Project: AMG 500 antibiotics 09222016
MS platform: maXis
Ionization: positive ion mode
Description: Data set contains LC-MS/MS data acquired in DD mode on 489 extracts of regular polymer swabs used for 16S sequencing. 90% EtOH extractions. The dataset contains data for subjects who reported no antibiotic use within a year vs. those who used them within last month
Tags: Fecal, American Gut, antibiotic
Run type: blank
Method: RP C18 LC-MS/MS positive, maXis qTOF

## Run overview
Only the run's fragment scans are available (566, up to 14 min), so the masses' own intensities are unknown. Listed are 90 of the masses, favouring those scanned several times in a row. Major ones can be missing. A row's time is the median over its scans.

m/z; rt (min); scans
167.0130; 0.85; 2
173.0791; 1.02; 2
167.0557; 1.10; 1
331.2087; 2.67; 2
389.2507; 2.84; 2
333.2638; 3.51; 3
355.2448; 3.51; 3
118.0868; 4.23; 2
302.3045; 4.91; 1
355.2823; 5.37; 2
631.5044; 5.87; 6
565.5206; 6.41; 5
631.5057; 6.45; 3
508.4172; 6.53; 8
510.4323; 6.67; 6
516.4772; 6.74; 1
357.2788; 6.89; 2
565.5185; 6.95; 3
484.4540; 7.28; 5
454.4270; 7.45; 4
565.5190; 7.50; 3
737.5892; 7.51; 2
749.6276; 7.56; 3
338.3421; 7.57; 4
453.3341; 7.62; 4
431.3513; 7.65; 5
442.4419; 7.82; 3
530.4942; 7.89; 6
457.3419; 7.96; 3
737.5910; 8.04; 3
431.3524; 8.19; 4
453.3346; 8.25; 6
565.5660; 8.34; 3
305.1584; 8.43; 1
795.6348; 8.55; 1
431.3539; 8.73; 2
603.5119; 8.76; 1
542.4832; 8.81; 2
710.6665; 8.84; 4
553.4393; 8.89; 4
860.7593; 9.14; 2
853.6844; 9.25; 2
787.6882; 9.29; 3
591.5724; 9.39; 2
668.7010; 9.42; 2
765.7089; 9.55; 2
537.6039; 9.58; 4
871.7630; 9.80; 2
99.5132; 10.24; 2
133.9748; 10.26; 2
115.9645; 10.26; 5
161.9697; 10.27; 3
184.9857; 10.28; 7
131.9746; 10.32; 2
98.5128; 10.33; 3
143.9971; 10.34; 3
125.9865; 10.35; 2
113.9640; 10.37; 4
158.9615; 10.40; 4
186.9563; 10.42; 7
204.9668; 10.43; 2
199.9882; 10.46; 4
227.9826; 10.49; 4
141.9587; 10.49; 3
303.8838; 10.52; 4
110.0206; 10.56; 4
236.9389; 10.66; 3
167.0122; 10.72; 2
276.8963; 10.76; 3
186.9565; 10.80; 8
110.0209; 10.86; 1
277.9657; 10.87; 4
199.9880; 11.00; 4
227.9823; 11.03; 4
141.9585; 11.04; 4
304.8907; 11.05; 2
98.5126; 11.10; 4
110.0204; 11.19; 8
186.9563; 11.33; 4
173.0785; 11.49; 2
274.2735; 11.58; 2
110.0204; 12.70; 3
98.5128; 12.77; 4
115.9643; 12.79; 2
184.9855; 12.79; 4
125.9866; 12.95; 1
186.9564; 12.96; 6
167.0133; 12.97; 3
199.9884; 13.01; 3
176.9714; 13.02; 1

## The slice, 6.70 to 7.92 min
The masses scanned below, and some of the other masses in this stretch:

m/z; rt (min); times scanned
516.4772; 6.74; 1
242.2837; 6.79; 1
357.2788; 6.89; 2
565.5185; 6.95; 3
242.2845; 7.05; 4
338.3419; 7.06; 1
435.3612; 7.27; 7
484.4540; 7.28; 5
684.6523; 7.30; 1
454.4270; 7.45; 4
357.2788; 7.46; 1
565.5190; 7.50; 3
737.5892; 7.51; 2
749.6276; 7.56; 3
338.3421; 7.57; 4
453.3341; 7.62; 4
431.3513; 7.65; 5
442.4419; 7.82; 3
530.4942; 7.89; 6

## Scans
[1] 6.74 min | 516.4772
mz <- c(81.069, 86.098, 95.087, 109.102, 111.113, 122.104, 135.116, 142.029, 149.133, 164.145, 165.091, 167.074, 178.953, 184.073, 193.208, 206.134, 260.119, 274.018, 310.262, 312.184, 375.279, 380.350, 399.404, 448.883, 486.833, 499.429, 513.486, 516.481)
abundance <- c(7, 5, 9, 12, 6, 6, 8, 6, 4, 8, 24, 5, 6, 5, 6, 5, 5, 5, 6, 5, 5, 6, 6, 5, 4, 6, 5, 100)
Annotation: No formula scored well. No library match.

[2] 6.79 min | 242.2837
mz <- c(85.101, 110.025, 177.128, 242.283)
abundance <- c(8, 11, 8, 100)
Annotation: Ion formula C16H36N+; adduct and structure open.

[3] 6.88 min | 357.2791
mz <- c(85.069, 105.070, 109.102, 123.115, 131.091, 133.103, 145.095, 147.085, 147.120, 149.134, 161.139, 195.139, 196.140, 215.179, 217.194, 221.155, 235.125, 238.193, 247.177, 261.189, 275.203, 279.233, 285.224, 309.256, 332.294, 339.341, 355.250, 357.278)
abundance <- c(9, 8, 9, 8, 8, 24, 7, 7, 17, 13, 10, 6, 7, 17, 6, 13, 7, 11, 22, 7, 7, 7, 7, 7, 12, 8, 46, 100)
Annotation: Neutral losses: C6H6 to 279.233. Ion formula C24H37O2+; adduct and structure open. A better scan would help confirm this.

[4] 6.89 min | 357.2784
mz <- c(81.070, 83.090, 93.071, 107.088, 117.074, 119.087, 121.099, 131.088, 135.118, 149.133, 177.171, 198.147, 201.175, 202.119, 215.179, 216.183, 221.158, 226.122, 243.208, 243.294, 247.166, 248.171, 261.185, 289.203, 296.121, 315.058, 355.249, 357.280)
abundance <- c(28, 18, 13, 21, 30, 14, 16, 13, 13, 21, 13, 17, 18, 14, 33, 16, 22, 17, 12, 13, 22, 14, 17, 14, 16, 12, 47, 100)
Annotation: Ion formula C24H37O2+; adduct and structure open. A better scan would help confirm this. Much of the strong signal is not assigned to this ion.

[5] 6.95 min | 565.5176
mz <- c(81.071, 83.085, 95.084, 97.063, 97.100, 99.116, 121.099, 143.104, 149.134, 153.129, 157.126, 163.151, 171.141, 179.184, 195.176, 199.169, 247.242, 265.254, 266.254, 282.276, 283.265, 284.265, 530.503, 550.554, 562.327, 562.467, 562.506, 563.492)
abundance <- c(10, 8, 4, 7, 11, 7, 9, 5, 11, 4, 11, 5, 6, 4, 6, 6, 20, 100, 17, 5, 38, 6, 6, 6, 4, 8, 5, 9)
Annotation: Ion formula C36H69O4+; adduct and structure open. Estimated probability 0.99. Likely class: Fatty Acyls.

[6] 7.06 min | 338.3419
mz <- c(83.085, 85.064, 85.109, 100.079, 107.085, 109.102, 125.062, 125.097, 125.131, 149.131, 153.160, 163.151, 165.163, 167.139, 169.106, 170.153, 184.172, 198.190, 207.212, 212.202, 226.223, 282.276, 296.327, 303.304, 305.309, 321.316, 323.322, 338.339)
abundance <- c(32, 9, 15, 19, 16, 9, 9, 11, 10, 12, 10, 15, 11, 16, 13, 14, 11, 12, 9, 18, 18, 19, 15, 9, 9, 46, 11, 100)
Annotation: Neutral losses: NH3 to 321.316, H2O + NH3 to 303.304. Likely the lipid FA 22:1 amide (C22H43NO, [M+H]+).

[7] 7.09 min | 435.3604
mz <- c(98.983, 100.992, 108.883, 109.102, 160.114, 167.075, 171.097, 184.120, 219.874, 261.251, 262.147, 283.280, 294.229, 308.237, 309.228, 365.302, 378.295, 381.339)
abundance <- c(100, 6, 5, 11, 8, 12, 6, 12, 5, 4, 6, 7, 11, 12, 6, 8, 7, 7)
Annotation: Tentatively Tris(2-ethylhexyl)phosphate, CCCCC(CC)COP(=O)(OCC(CC)CCCC)OCC(CC)CCCC or a related isomer (C24H51O4P, [M+H]+). Estimated probability 0.63. Likely class: Organic phosphoric acids and derivatives.
Structure candidates for C24H51O4P [M+H]+, most likely first:
  Tris(2-ethylhexyl)phosphate, CCCCC(CC)COP(=O)(OCC(CC)CCCC)OCC(CC)CCCC, p=0.43
  trioctyl phosphate, CCCCCCCCOP(=O)(OCCCCCCCC)OCCCCCCCC, p=0.03
  didodecyl hydrogen phosphate, CCCCCCCCCCCCOP(=O)(O)OCCCCCCCCCCCC, p=0.03
  other, p=0.51

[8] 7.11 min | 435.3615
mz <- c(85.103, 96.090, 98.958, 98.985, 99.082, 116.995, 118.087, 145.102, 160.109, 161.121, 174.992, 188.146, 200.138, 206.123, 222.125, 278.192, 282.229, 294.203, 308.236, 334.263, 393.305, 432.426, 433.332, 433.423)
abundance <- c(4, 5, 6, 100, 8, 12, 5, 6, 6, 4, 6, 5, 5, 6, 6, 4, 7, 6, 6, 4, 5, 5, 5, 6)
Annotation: Tentatively Tris(2-ethylhexyl)phosphate, CCCCC(CC)COP(=O)(OCC(CC)CCCC)OCC(CC)CCCC or a related isomer (C24H51O4P, [M+H]+). Estimated probability 0.59. Likely class: Organic phosphoric acids and derivatives. A better scan would help confirm this.
Structure candidates for C24H51O4P [M+H]+, most likely first:
  Tris(2-ethylhexyl)phosphate, CCCCC(CC)COP(=O)(OCC(CC)CCCC)OCC(CC)CCCC, p=0.35
  trioctyl phosphate, CCCCCCCCOP(=O)(OCCCCCCCC)OCCCCCCCC, p=0.03
  didodecyl hydrogen phosphate, CCCCCCCCCCCCOP(=O)(O)OCCCCCCCCCCCC, p=0.03
  other, p=0.59

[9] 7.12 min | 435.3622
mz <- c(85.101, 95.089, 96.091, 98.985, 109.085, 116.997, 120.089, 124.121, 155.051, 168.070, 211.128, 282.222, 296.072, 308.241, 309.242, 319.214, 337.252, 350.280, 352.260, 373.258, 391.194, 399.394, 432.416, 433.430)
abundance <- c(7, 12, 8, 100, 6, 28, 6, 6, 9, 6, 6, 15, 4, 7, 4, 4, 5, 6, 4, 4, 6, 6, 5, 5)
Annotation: Tentatively Tris(2-ethylhexyl)phosphate, CCCCC(CC)COP(=O)(OCC(CC)CCCC)OCC(CC)CCCC or a related isomer (C24H51O4P, [M+H]+). Estimated probability 0.59. Likely class: Organic phosphoric acids and derivatives. A better scan would help confirm this.
Structure candidates for C24H51O4P [M+H]+, most likely first:
  Tris(2-ethylhexyl)phosphate, CCCCC(CC)COP(=O)(OCC(CC)CCCC)OCC(CC)CCCC, p=0.35
  trioctyl phosphate, CCCCCCCCOP(=O)(OCCCCCCCC)OCCCCCCCC, p=0.03
  didodecyl hydrogen phosphate, CCCCCCCCCCCCOP(=O)(O)OCCCCCCCCCCCC, p=0.03
  other, p=0.59

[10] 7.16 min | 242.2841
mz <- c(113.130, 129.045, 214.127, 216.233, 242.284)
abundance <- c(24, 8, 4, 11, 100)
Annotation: Ion formula C16H36N+; adduct and structure open.

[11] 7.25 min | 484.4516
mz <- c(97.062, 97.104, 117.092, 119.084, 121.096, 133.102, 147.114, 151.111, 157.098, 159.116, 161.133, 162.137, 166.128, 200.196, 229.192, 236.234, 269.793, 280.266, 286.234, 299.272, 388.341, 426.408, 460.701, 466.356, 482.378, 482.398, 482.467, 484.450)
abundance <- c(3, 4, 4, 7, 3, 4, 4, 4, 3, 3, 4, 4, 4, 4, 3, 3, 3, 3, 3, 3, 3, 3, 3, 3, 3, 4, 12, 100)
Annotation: No formula scored well. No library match.

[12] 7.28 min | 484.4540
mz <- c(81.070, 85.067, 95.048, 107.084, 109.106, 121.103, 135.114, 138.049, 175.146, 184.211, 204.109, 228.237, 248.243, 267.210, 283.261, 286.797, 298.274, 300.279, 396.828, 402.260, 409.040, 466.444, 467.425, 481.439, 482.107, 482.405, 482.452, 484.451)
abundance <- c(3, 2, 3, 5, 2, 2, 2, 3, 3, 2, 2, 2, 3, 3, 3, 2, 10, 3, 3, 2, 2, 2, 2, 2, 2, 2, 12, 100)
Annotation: Neutral losses: NH3 to 467.425, H2O to 466.444. No formula scored well. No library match.

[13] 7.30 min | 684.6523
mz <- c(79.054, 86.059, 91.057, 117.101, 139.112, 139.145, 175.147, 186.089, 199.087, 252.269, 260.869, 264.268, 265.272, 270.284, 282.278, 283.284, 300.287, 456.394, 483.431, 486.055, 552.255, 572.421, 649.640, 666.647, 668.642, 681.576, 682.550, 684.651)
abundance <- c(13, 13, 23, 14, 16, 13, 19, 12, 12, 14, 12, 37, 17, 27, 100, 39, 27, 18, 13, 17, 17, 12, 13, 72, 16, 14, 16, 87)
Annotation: Likely the lipid Cer 42:0;O4 (C42H85NO5, [M+H]+).

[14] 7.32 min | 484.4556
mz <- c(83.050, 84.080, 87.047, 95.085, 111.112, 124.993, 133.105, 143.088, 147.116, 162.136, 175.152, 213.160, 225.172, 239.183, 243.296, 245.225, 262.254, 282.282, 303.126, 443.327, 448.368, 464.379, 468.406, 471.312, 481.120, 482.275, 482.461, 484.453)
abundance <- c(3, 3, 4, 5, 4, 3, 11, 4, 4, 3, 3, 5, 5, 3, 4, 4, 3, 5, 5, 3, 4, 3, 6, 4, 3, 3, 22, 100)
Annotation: No formula scored well. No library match.

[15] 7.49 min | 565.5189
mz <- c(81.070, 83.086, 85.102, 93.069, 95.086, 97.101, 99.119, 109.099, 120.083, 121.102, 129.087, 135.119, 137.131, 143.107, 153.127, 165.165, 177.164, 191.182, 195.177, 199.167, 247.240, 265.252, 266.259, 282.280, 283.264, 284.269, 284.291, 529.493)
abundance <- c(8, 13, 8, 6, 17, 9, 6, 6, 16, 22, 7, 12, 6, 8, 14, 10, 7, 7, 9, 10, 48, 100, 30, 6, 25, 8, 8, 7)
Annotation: Ion formula C36H69O4+; adduct and structure open. Estimated probability 1.00. Likely class: Fatty Acyls.

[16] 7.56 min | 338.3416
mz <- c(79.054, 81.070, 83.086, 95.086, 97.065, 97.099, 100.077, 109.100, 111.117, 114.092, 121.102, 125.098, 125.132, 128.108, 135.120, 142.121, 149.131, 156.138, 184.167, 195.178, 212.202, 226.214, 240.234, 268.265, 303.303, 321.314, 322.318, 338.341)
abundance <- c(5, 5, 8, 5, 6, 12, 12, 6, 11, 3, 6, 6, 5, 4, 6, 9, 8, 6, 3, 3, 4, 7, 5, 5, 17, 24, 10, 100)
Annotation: C22H44NO+; most likely C22H43NO as [M+H]+. No structure assigned. Estimated probability 0.96.

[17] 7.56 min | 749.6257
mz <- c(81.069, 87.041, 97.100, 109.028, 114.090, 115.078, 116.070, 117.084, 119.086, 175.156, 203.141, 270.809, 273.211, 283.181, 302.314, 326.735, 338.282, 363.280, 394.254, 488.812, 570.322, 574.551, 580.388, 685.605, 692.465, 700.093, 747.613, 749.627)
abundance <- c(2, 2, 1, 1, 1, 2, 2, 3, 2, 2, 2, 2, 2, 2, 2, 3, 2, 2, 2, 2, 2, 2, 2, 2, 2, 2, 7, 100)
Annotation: No formula scored well. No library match.

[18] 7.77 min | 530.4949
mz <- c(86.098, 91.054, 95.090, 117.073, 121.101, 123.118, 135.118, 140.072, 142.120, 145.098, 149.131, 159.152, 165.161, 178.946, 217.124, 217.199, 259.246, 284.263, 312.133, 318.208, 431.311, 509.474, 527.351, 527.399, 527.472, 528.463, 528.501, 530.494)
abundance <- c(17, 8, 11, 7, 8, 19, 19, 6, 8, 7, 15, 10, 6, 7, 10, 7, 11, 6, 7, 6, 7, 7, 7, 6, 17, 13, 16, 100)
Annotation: No formula scored well. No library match.

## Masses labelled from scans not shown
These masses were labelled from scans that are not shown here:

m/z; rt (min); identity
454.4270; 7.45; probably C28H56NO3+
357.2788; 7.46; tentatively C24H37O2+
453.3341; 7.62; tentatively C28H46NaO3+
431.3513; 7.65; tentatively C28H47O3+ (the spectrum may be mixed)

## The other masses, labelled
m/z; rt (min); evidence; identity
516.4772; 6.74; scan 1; not assigned
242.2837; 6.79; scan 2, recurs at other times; probably C16H36N+ (perhaps background, or a peak's tail)
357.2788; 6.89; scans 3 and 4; probably C24H37O2+
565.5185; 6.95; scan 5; C36H69O4+
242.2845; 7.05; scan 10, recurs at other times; probably C16H36N+ (perhaps background, or a peak's tail)
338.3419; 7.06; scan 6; likely FA 22:1 amide, C22H43NO [M+H]+, usually a lab contaminant
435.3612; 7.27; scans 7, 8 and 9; tentatively Tris(2-ethylhexyl)phosphate or an isomer, C24H51O4P [M+H]+, usually a lab contaminant
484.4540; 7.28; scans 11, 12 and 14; not assigned
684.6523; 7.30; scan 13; likely Cer 42:0;O4, C42H85NO5 [M+H]+
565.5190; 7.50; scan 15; C36H69O4+
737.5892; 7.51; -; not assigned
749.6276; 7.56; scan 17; not assigned
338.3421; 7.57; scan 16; probably C22H43NO [M+H]+
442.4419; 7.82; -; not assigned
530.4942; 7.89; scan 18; not assigned